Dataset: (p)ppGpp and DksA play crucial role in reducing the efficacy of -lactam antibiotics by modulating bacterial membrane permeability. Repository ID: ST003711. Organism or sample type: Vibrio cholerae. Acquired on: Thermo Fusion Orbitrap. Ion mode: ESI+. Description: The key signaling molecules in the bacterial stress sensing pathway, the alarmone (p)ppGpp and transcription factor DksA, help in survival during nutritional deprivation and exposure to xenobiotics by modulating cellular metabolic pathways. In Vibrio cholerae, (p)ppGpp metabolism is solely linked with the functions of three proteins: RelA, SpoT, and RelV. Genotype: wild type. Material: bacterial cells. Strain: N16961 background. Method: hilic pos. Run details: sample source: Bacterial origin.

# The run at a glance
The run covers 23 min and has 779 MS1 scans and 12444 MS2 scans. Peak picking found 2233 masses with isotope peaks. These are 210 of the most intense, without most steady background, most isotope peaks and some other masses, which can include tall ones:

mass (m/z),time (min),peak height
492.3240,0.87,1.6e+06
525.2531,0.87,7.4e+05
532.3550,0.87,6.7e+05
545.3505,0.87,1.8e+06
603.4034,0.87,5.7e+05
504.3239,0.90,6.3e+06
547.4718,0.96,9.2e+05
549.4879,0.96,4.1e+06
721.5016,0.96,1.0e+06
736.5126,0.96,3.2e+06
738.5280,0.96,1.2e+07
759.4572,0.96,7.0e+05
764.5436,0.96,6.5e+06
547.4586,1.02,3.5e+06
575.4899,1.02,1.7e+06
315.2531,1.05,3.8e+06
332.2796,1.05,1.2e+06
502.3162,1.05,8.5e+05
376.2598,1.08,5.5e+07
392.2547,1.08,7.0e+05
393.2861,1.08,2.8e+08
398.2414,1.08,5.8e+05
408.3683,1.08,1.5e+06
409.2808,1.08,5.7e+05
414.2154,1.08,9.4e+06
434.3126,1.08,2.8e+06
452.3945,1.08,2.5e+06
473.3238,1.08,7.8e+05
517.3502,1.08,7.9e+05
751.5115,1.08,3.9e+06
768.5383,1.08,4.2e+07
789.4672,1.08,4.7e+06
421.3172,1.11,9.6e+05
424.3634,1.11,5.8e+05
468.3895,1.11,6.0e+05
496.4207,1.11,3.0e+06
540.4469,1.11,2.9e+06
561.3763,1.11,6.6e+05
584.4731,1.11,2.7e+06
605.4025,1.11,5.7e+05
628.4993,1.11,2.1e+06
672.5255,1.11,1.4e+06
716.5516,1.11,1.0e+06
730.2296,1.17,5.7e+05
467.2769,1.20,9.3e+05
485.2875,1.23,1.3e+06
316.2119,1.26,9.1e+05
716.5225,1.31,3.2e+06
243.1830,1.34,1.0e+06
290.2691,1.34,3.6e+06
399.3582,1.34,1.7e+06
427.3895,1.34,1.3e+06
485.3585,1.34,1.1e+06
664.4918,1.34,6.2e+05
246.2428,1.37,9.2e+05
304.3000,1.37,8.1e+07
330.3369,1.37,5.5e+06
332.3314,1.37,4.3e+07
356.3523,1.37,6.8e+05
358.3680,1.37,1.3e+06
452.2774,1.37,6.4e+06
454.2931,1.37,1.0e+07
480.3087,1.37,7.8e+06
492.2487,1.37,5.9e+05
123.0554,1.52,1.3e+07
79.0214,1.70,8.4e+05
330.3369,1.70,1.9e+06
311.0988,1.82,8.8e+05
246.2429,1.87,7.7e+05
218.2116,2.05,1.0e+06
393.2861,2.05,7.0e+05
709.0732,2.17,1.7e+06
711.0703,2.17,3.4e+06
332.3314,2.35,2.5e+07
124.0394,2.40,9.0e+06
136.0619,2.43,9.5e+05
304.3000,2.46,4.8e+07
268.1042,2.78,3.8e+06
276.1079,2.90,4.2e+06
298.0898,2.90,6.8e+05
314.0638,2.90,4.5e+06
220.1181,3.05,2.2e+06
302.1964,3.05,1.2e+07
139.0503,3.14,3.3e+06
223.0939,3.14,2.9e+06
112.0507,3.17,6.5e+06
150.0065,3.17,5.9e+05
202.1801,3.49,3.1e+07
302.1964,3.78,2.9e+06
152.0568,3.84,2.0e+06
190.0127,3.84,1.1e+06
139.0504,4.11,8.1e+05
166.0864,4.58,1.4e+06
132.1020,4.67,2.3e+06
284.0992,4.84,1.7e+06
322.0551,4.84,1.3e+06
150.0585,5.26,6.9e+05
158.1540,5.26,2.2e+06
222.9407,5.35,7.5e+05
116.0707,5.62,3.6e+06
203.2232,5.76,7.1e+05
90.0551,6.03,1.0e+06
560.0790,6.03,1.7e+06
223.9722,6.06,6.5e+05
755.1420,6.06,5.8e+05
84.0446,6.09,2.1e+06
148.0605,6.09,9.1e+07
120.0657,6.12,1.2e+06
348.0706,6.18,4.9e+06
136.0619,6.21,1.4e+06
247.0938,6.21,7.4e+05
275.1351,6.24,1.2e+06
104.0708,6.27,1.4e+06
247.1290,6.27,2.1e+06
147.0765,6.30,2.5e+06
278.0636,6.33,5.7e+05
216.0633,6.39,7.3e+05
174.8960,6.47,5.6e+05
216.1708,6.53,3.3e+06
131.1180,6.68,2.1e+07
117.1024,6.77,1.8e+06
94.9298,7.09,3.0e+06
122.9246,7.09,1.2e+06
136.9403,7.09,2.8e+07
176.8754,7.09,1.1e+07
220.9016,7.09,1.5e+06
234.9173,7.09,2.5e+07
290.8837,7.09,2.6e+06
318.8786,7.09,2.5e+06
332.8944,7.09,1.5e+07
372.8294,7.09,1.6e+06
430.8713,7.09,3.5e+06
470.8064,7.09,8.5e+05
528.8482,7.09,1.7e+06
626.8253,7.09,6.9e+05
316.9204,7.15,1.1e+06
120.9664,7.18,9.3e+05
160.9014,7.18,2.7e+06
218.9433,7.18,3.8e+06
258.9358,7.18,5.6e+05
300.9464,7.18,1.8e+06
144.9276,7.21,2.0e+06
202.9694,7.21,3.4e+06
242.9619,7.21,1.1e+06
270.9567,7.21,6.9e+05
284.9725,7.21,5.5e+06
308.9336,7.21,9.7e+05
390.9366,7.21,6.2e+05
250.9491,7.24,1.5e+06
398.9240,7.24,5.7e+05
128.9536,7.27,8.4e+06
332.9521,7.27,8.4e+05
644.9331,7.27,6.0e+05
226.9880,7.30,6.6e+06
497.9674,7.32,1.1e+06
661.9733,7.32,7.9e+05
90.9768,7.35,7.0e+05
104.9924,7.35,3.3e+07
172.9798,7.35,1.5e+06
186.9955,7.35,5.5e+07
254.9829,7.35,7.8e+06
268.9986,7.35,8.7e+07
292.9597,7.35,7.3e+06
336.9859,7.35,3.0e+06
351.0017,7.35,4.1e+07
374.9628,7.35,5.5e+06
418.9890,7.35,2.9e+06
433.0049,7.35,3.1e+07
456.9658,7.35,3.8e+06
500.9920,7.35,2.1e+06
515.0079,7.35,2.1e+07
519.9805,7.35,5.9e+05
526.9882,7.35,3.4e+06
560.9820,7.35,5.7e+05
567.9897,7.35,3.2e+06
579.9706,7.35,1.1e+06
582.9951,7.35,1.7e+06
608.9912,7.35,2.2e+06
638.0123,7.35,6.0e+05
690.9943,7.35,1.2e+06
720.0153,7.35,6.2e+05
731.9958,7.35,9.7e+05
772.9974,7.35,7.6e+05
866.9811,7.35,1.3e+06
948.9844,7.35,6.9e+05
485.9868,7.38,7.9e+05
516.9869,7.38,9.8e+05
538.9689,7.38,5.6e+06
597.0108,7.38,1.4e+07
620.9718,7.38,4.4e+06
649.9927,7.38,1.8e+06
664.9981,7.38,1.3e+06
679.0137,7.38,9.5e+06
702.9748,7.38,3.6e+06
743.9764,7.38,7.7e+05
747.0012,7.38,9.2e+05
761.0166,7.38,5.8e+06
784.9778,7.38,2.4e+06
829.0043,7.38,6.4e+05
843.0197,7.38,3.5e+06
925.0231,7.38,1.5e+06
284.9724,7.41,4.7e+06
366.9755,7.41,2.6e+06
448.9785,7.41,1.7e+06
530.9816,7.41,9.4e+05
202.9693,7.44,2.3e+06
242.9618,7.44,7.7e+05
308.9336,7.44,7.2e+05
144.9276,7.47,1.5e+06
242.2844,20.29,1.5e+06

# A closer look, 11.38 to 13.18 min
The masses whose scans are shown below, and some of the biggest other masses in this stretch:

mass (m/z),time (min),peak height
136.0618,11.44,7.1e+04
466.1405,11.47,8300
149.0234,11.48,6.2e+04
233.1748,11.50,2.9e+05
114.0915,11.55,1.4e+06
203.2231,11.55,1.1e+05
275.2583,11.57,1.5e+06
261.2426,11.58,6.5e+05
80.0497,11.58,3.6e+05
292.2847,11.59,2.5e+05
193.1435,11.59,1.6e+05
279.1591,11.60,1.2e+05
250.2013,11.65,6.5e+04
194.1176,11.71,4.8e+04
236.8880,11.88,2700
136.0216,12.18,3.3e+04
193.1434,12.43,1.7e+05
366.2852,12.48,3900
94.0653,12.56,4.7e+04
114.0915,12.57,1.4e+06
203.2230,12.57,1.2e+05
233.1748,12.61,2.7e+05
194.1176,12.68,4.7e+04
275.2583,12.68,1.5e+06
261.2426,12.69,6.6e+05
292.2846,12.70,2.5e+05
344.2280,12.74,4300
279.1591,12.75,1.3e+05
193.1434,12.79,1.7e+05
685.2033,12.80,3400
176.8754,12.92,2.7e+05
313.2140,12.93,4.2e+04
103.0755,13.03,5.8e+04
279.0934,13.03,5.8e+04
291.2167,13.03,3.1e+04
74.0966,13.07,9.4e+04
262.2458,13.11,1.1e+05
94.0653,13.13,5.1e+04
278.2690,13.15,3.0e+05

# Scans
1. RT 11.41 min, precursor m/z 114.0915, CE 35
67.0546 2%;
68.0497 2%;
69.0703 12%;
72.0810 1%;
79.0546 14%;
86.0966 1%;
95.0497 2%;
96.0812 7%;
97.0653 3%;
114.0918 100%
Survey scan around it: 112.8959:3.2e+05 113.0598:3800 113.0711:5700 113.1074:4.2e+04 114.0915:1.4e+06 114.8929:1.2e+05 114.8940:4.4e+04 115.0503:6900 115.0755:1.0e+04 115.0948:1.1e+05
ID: Peaks explained: 97.0653 C6H9O+, 96.0812 C6H10N+, 79.0546 C6H7+, 69.0703 C5H9+. Ion formula C6H12NO+; adduct and structure open. (p = 1.00)

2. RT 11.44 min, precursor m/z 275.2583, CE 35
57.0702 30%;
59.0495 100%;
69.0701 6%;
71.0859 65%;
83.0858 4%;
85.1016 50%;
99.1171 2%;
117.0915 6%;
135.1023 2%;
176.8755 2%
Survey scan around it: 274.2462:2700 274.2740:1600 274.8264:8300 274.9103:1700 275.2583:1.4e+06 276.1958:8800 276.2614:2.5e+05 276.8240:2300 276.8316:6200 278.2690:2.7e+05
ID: Fragments: 117.0915 C6H13O2+, 85.1016 C6H13+, 71.0859 C5H11+, 69.0701 C5H9+, 59.0495 C3H7O+, 57.0702 C4H9+. Ion C16H35O3+, likely [M+H]+ of C16H34O3; structure open. (p = 0.99).
Possible structures for C16H34O3 [M+H]+ (probability):
0.11 1-(1-decoxypropan-2-yloxy)propan-2-ol, CCCCCCCCCCOCC(C)OCC(C)O
0.08 CC(C)CCCC(C)CCOCC(C)OCC(C)O (in silico)
0.81 something else

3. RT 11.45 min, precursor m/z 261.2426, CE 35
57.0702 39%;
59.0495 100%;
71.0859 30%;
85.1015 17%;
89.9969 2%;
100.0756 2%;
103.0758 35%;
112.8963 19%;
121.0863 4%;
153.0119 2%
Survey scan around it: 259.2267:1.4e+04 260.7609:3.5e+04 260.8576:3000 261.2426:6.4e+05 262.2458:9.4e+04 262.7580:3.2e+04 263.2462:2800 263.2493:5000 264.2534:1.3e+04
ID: Assigned product ions: 59.0495 C3H7O+, 57.0702 C4H9+. Ion C15H33O3+, likely [M+H]+ of C15H32O3; structure open. (p = 0.97). Likely class: Organooxygen compounds.
Possible structures for C15H32O3 [M+H]+ (probability):
0.45 1-[2-(2-methoxyethoxy)ethoxy]decane, CCCCCCCCCCOCCOCCOC
0.55 something else

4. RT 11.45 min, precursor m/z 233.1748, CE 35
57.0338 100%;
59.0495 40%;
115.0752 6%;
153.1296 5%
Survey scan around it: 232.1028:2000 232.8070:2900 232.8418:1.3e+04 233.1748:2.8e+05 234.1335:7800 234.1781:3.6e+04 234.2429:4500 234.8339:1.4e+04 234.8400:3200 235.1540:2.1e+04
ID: Assigned ions: 59.0495 C3H7O+, 57.0338 C3H5O+. Ion C12H25O4+, likely [M+H]+ of C12H24O4; structure open. (p = 0.92)

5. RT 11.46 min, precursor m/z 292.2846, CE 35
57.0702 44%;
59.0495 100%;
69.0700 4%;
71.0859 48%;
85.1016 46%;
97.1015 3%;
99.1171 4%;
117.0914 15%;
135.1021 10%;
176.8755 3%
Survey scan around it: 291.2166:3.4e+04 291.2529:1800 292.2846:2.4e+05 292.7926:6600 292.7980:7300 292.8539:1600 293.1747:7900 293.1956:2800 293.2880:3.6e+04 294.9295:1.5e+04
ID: Assigned product ions: 135.1021 C6H15O3+, 117.0914 C6H13O2+, 85.1016 C6H13+, 71.0859 C5H11+, 59.0495 C3H7O+, 57.0702 C4H9+. Ion C16H38NO3+, likely [M+NH4]+ of C16H34O3; structure open. (p = 0.95)

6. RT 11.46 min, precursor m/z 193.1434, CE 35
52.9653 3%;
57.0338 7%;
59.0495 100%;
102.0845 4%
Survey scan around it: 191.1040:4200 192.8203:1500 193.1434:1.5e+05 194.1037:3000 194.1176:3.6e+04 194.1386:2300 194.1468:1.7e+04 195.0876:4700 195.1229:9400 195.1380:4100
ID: Assigned ions: 59.0495 C3H7O+, 57.0338 C3H5O+. Ion formula C9H21O4+; adduct and structure open. (p = 0.94)

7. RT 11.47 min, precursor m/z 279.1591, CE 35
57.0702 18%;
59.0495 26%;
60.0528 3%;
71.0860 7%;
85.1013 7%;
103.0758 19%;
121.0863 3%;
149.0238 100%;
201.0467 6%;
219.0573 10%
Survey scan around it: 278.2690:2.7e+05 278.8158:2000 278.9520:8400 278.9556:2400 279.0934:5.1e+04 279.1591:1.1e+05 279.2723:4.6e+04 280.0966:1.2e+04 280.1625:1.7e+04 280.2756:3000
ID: Fragment formulas: 149.0238 C8H5O3+, 59.0495 C3H7O+. Ion formula C16H23O4+; adduct and structure open. (p = 1.00)

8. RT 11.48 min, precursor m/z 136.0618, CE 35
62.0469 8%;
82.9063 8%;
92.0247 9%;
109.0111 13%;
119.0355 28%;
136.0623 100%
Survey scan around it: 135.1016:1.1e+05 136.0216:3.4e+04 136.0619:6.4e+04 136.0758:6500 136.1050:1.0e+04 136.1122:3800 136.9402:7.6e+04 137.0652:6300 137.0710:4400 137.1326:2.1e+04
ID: Fragment formulas: 119.0355 C5H3N4+, 92.0247 C4H2N3+. Ion formula C5H6N5+; adduct and structure open. (p = 1.00)

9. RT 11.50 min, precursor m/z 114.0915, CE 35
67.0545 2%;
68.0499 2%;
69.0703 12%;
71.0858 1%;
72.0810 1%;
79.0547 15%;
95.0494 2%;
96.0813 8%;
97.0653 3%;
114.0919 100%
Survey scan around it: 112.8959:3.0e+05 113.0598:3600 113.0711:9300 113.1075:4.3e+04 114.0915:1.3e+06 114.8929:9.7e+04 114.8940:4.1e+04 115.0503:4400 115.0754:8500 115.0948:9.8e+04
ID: Assigned ions: 96.0813 C6H10N+, 79.0547 C6H7+, 69.0703 C5H9+. Ion formula C6H12NO+; adduct and structure open. (p = 1.00)

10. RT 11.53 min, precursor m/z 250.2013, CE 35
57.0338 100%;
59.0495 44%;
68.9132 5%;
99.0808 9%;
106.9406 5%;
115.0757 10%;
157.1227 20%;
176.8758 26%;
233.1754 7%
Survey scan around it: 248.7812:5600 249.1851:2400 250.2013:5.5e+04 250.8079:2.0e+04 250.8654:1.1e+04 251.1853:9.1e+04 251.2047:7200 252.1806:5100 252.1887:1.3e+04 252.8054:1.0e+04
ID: Fragments: 233.1754 C12H25O4+, 157.1227 C9H17O2+, 115.0757 C6H11O2+, 99.0808 C6H11O+, 59.0495 C3H7O+, 57.0338 C3H5O+. Best ion formula, uncertain: C12H28NO4+. (p = 0.67).
Possible structures for C12H24O4 [M+NH4]+ (probability):
0.31 C=CCOCC(C)OCC(C)OCC(C)O
0.05 2-[2-(2-prop-2-enoxypropoxy)propoxy]propan-1-ol, C=CCOC(C)COC(C)COC(C)CO
0.64 something else

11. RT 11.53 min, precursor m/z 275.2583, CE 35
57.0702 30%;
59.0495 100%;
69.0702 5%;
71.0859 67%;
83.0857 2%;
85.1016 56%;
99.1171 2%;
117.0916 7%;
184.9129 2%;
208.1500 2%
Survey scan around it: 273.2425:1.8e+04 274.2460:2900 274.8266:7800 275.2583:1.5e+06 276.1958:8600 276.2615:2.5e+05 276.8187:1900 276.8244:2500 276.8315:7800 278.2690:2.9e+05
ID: Fragments: 85.1016 C6H13+, 71.0859 C5H11+, 59.0495 C3H7O+. Ion C16H35O3+, likely [M+H]+ of C16H34O3; structure open. (p = 0.99).
Possible structures for C16H34O3 [M+H]+ (probability):
0.11 1-(1-decoxypropan-2-yloxy)propan-2-ol, CCCCCCCCCCOCC(C)OCC(C)O
0.08 CC(C)CCCC(C)CCOCC(C)OCC(C)O (in silico)
0.81 something else

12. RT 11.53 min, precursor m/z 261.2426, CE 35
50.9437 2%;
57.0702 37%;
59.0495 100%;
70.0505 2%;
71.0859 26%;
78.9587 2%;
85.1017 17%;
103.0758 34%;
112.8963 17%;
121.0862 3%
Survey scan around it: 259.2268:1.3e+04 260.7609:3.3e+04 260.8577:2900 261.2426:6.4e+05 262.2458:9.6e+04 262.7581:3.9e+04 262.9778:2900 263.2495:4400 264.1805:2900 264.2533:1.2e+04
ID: Assigned ions: 103.0758 C5H11O2+, 71.0859 C5H11+, 59.0495 C3H7O+, 57.0702 C4H9+. Ion C15H33O3+, likely [M+H]+ of C15H32O3; structure open. (p = 0.97).
Possible structures for C15H32O3 [M+H]+ (probability):
0.45 1-[2-(2-methoxyethoxy)ethoxy]decane, CCCCCCCCCCOCCOCCOC
0.55 something else

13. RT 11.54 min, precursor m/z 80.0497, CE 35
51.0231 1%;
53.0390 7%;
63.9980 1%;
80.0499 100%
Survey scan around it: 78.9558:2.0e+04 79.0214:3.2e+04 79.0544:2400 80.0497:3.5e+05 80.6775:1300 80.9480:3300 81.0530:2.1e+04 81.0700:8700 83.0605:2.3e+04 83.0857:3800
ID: Assigned ions: 53.0390 C4H5+, 51.0231 C4H3+. Ion formula C5H6N+; adduct and structure open. (p = 1.00)

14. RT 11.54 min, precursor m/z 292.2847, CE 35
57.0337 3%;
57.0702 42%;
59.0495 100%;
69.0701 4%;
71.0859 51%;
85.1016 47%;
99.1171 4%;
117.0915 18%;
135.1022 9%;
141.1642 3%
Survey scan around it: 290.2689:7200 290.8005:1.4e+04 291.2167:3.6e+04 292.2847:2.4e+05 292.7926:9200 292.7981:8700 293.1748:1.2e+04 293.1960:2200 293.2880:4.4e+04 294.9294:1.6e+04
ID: Peaks explained: 71.0859 C5H11+, 59.0495 C3H7O+. Ion C16H38NO3+, likely [M+NH4]+ of C16H34O3; structure open. (p = 0.95)

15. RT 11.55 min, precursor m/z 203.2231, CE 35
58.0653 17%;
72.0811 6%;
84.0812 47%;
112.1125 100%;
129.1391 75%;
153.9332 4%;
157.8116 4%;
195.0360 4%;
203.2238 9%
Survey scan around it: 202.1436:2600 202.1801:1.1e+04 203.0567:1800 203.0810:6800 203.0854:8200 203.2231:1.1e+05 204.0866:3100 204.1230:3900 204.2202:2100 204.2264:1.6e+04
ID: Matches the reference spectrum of Spermine. Formula C10H26N4, ion [M+H]+, structure NCCCNCCCCNCCCN.

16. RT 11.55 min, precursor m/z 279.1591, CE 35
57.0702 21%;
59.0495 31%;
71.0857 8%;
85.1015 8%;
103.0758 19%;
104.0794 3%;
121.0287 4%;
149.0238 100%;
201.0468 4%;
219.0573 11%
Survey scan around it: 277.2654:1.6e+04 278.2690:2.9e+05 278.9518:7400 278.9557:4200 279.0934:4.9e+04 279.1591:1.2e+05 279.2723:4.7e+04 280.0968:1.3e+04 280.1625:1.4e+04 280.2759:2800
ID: Assigned ions: 149.0238 C8H5O3+, 103.0758 C5H11O2+, 85.1015 C6H13+, 71.0857 C5H11+, 59.0495 C3H7O+, 57.0702 C4H9+. Ion C16H23O4+, likely [M+H]+ of C16H22O4; structure open. (p = 0.87).
Possible structures for C16H22O4 [M+H]+ (probability):
0.15 Octyl hydrogen phthalate, CCCCCCCCOC(=O)c1ccccc1C(=O)O
0.07 Dibutyl phthalate, CCCCOC(=O)c1ccccc1C(=O)OCCCC
0.07 Diisobutyl phthalate, CC(C)COC(=O)c1ccccc1C(=O)OCC(C)C
0.71 something else

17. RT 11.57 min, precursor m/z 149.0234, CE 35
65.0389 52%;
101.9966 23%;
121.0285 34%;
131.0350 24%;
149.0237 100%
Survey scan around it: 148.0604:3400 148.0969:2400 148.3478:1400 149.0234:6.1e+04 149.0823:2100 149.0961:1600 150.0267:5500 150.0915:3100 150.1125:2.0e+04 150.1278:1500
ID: Fragment formulas: 121.0285 C7H5O2+, 65.0389 C5H5+. Ion formula C8H5O3+; adduct and structure open. (p = 1.00)

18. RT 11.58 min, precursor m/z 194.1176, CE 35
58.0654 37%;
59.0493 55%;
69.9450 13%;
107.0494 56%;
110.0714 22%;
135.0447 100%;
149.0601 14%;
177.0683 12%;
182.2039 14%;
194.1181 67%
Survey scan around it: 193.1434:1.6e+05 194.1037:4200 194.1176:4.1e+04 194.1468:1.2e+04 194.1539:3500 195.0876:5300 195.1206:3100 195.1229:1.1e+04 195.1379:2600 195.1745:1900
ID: Assigned ions: 135.0447 C8H7O2+, 107.0494 C7H7O+, 59.0493 C3H7O+. Ion formula C11H16NO2+; adduct and structure open. (p = 1.00).
Possible structures for C11H16NO2 [M]+ (probability):
0.33 (4-carboxyphenyl)methyl-trimethylazanium, C[N+](C)(C)Cc1ccc(C(=O)O)cc1
0.67 something else

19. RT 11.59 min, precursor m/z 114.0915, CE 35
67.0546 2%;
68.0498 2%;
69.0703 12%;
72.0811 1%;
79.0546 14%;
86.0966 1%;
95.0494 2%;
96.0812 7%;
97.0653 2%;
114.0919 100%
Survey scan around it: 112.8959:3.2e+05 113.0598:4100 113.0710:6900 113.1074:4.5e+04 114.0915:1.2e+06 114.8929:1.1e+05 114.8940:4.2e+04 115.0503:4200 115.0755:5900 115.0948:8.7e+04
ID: Peaks explained: 79.0546 C6H7+, 69.0703 C5H9+. Ion formula C6H12NO+; adduct and structure open. (p = 1.00)

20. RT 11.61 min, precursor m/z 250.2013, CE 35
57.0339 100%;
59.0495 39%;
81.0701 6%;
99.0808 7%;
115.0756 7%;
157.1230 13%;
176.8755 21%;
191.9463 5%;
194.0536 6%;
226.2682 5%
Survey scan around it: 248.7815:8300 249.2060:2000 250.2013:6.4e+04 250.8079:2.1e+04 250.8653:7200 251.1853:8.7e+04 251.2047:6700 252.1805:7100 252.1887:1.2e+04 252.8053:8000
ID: Best ion formula, uncertain: C12H28NO4+. (p = 0.67)

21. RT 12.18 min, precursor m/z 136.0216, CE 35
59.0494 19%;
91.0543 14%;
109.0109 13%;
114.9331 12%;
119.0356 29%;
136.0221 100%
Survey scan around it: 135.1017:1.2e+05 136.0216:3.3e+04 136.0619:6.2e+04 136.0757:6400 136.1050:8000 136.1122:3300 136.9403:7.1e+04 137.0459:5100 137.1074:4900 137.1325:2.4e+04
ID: Losses from the precursor: HCN to 109.0109. Best ion formula, uncertain: C7H6NS+. The spectrum may be mixed.

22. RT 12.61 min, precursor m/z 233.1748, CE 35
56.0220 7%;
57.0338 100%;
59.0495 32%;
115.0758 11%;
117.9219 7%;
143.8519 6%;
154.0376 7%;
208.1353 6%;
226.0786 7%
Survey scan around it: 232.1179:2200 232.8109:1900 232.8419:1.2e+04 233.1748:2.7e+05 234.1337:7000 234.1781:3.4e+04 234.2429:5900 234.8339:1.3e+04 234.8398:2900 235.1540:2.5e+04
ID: Fragments: 115.0758 C6H11O2+, 59.0495 C3H7O+, 57.0338 C3H5O+. Ion formula C12H25O4+; adduct and structure open. (p = 0.98).
Possible structures (probability):
0.05 C=CCOCC(C)OCC(C)OCC(C)O as [M+H]+
0.05 Tetrapropylene glycol, CC(O)COC(C)COC(C)COC(C)CO as [M+H-H2O]+
0.90 something else

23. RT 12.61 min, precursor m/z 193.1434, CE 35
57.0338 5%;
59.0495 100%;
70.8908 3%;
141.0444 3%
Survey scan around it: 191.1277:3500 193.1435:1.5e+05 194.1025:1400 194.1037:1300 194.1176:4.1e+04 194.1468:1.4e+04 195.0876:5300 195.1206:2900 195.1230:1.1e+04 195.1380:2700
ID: Assigned ions: 59.0495 C3H7O+, 57.0338 C3H5O+. Ion formula C9H21O4+; adduct and structure open. (p = 0.98)

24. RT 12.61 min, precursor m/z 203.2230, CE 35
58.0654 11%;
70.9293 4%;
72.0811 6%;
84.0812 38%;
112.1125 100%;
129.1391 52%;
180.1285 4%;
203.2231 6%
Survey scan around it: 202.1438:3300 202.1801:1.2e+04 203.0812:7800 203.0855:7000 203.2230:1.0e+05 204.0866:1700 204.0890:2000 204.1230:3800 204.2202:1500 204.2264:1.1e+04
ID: Assigned product ions: 129.1391 C7H17N2+, 84.0812 C5H10N+. Level 2: Spermine | C10H26N4 | [M+H]+ | NCCCNCCCCNCCCN

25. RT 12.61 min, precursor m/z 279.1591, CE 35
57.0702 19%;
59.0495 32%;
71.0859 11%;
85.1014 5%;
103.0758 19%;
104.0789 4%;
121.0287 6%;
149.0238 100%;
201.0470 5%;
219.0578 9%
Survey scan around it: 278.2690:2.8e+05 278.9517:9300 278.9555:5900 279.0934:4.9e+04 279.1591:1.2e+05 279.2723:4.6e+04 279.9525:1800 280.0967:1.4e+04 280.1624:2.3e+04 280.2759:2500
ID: Assigned ions: 149.0238 C8H5O3+, 103.0758 C5H11O2+, 59.0495 C3H7O+. C16H23O4+ fits the precursor's mass; [M+H]+ of C16H22O4. Structure not assigned.

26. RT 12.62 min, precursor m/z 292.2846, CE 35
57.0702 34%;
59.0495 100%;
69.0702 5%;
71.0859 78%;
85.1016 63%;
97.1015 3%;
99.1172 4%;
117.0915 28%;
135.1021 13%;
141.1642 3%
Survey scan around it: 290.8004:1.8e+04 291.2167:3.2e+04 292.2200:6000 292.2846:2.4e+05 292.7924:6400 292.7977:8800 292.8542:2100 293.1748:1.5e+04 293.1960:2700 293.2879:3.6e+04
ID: Fragments: 85.1016 C6H13+, 71.0859 C5H11+, 59.0495 C3H7O+, 57.0702 C4H9+. Ion C16H38NO3+, likely [M+NH4]+ of C16H34O3; structure open. (p = 0.95)

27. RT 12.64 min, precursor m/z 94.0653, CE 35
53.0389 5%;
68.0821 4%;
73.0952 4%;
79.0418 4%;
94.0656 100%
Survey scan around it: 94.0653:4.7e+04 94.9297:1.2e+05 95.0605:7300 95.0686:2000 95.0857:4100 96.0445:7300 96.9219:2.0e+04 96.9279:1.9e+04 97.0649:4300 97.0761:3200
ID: Ion formula C6H8N+; adduct and structure open. (p = 1.00)

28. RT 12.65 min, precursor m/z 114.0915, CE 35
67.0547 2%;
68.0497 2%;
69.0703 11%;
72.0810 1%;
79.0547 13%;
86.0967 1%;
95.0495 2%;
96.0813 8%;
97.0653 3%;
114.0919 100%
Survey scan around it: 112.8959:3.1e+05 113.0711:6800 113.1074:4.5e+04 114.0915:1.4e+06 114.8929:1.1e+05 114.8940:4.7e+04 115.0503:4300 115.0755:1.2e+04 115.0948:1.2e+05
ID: Assigned product ions: 79.0547 C6H7+, 69.0703 C5H9+. Ion formula C6H12NO+; adduct and structure open. (p = 1.00)

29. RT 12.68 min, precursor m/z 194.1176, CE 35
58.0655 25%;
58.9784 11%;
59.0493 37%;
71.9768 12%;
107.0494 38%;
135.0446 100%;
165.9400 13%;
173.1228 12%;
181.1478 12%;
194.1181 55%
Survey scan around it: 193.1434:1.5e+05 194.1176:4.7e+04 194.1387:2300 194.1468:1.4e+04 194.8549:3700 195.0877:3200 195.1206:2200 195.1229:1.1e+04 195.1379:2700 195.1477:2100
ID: Fragments: 135.0446 C8H7O2+, 107.0494 C7H7O+, 59.0493 C3H7O+, 58.0655 C3H8N+. Ion formula C11H16NO2+; adduct and structure open. (p = 1.00).
Possible structures for C11H16NO2 [M]+ (probability):
0.33 (4-carboxyphenyl)methyl-trimethylazanium, C[N+](C)(C)Cc1ccc(C(=O)O)cc1
0.67 something else

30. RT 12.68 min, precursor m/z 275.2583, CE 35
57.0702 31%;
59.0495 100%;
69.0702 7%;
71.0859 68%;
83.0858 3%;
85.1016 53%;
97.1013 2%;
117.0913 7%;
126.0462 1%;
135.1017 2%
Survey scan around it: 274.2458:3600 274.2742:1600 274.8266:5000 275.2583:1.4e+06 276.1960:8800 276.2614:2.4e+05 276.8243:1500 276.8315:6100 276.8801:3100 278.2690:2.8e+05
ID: Peaks explained: 71.0859 C5H11+, 59.0495 C3H7O+. Ion C16H35O3+, likely [M+H]+ of C16H34O3; structure open. (p = 0.99).
Possible structures for C16H34O3 [M+H]+ (probability):
0.11 1-(1-decoxypropan-2-yloxy)propan-2-ol, CCCCCCCCCCOCC(C)OCC(C)O
0.08 CC(C)CCCC(C)CCOCC(C)OCC(C)O (in silico)
0.81 something else

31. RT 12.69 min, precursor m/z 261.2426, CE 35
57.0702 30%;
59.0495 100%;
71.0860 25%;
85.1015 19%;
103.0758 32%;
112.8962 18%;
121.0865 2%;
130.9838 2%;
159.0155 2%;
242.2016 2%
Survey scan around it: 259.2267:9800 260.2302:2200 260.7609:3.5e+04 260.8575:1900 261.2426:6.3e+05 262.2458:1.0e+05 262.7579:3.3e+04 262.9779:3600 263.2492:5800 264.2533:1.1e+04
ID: Fragments: 103.0758 C5H11O2+, 59.0495 C3H7O+. Ion C15H33O3+, likely [M+H]+ of C15H32O3; structure open. (p = 0.97).
Possible structures for C15H32O3 [M+H]+ (probability):
0.45 1-[2-(2-methoxyethoxy)ethoxy]decane, CCCCCCCCCCOCCOCCOC
0.55 something else

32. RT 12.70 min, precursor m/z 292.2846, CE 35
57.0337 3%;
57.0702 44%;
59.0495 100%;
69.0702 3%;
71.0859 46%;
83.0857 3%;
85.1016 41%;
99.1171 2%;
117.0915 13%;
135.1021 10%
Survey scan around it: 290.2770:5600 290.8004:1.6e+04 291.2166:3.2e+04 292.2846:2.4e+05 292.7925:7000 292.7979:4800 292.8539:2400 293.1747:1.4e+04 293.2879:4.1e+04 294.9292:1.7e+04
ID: Ion C16H38NO3+, likely [M+NH4]+ of C16H34O3; structure open. (p = 0.95)

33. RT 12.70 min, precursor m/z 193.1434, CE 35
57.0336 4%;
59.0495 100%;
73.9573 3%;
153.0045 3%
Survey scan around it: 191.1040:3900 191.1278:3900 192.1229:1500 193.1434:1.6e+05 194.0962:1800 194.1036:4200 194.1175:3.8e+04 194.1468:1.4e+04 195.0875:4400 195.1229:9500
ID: Peaks explained: 59.0495 C3H7O+, 57.0336 C3H5O+. Ion formula C9H21O4+; adduct and structure open. (p = 0.98)

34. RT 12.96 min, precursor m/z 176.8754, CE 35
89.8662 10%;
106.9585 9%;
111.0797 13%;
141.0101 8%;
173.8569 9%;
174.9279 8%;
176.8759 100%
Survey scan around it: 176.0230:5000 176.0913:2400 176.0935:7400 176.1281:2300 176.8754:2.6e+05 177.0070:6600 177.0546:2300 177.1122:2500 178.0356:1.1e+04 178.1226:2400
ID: Likely inorganic or metal-containing ion. (p = 0.65)

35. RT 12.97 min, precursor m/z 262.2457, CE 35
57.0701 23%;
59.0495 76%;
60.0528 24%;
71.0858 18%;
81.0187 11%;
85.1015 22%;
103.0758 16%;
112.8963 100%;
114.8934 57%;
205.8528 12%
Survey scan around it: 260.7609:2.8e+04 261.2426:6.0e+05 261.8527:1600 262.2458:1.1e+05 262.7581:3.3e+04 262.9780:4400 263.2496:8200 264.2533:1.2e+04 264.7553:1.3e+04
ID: Ion formula C15H33O3+; adduct and structure open. What was isolated is the M+1 isotope of that ion.

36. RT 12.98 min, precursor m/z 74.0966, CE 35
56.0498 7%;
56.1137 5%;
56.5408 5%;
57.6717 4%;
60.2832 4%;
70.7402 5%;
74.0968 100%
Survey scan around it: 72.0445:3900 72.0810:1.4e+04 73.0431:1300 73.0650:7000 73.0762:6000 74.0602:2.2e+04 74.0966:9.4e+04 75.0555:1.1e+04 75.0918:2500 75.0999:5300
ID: Ion formula C4H12N+; adduct and structure open. A better scan would help confirm this.

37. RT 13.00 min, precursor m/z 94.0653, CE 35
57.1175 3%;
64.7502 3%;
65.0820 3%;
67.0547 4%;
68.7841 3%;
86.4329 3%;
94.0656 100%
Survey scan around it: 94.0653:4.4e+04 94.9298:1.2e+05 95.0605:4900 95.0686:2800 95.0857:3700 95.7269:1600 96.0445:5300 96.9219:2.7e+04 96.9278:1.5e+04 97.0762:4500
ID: Losses from the precursor: HCN to 67.0547. Ion formula C6H8N+; adduct and structure open. A better scan would help confirm this.

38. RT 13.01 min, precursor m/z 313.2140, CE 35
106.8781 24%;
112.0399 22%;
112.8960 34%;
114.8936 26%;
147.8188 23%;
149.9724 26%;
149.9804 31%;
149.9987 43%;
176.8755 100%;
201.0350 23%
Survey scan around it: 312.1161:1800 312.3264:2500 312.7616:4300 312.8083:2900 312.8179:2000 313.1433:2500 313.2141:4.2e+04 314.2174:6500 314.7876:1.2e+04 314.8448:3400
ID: Ion formula C16H34KO3+; adduct and structure open. Another ion of the same compound would help confirm this. Some main peaks are unassigned, so the spectrum may be mixed.

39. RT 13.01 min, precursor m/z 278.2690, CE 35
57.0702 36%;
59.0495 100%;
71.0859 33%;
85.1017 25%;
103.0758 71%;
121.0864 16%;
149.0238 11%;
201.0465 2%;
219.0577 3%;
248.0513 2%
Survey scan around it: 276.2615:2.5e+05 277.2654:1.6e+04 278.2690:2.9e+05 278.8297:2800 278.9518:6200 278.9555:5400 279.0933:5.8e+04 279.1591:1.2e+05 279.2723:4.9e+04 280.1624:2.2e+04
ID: Fragment formulas: 103.0758 C5H11O2+, 59.0495 C3H7O+. Tentatively 1-[2-(2-methoxyethoxy)ethoxy]decane, CCCCCCCCCCOCCOCCOC or a related isomer (C15H32O3, [M+NH4]+). (p = 0.52)

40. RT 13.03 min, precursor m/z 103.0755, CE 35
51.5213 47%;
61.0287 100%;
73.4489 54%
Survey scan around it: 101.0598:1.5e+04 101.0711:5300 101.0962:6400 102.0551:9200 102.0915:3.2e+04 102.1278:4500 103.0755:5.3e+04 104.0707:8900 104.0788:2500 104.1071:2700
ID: Losses from the precursor: C3H6 to 61.0287. Ion formula C5H11O2+; adduct and structure open. A better scan would help confirm this. Some main peaks are unassigned, so the spectrum may be mixed.

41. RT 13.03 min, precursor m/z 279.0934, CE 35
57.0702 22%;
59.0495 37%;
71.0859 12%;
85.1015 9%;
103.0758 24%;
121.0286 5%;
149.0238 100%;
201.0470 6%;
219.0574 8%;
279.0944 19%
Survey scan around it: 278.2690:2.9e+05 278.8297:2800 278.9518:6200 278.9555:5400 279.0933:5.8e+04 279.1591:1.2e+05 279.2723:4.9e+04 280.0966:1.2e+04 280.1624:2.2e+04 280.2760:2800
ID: Best ion formula, uncertain: C18H16OP+. Some main peaks are unassigned, so the spectrum may be mixed. The spectrum may be mixed.

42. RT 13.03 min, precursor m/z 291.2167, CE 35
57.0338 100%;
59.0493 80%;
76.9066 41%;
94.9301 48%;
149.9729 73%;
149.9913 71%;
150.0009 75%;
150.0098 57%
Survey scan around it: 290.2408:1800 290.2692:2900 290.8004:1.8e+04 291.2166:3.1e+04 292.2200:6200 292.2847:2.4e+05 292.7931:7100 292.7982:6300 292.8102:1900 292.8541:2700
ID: Best ion formula, uncertain: C15H31O5+. A better scan would help confirm this. Some main peaks are unassigned, so the spectrum may be mixed.

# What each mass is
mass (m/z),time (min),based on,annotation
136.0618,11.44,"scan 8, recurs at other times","C5H6N5+ (perhaps background, or a peak's tail)"
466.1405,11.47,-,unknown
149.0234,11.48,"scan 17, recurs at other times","C8H5O3+ (perhaps background, or a peak's tail)"
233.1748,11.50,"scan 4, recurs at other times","probably C12H24O4 [M+H]+ (perhaps background, or a peak's tail)"
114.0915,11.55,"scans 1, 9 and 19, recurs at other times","C6H12NO+ (perhaps background, or a peak's tail)"
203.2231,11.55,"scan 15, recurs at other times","putatively Spermine, C10H26N4 [M+H]+ (perhaps background, or a peak's tail)"
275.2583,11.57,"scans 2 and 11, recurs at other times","probably C16H34O3 [M+H]+ (perhaps background, or a peak's tail)"
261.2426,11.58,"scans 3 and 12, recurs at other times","probably C15H32O3 [M+H]+ (perhaps background, or a peak's tail)"
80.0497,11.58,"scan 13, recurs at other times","C5H6N+ (perhaps background, or a peak's tail)"
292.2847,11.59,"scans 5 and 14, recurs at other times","probably C16H34O3 [M+NH4]+ (perhaps background, or a peak's tail)"
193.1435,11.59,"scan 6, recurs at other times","C9H21O4+ (perhaps background, or a peak's tail)"
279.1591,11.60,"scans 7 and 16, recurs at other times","probably C16H22O4 [M+H]+ (perhaps background, or a peak's tail)"
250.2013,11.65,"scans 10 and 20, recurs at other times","tentatively C12H28NO4+ (perhaps background, or a peak's tail)"
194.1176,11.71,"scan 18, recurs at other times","C11H16NO2+ (perhaps background, or a peak's tail)"
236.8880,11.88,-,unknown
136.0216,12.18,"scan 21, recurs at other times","tentatively C7H6NS+ (the spectrum may be mixed) (perhaps background, or a peak's tail)"
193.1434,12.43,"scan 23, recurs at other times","C9H21O4+ (perhaps background, or a peak's tail)"
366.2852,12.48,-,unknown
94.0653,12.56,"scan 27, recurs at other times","C6H8N+ (perhaps background, or a peak's tail)"
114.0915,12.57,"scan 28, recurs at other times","C6H12NO+ (perhaps background, or a peak's tail)"
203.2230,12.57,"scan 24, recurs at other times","putatively Spermine, C10H26N4 [M+H]+ (perhaps background, or a peak's tail)"
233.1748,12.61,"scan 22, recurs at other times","C12H25O4+ (perhaps background, or a peak's tail)"
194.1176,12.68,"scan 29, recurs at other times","C11H16NO2+ (perhaps background, or a peak's tail)"
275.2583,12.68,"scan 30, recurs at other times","probably C16H34O3 [M+H]+ (perhaps background, or a peak's tail)"
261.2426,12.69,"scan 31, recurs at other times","probably C15H32O3 [M+H]+ (perhaps background, or a peak's tail)"
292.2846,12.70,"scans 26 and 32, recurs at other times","probably C16H34O3 [M+NH4]+ (perhaps background, or a peak's tail)"
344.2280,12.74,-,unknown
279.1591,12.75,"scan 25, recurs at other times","probably C16H22O4 [M+H]+ (perhaps background, or a peak's tail)"
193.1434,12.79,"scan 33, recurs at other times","C9H21O4+ (perhaps background, or a peak's tail)"
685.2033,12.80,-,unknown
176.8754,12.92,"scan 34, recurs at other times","probably an inorganic or metal-containing ion (perhaps background, or a peak's tail)"
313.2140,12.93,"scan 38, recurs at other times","probably C16H34KO3+ (the spectrum may be mixed) (perhaps background, or a peak's tail)"
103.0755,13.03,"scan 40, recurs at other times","probably C5H11O2+ (the spectrum may be mixed) (perhaps background, or a peak's tail)"
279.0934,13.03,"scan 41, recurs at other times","tentatively C18H16OP+ (the spectrum may be mixed) (perhaps background, or a peak's tail)"
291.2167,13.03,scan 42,tentatively C15H31O5+ (the spectrum may be mixed)
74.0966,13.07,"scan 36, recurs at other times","probably C4H12N+ (perhaps background, or a peak's tail)"
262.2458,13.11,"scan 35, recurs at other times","perhaps an isotope peak of C15H33O3+ (perhaps background, or a peak's tail)"
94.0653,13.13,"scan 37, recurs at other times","probably C6H8N+ (perhaps background, or a peak's tail)"
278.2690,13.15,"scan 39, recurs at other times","tentatively 1-[2-(2-methoxyethoxy)ethoxy]decane or an isomer, C15H32O3 [M+NH4]+, usually a lab contaminant (perhaps background, or a peak's tail)"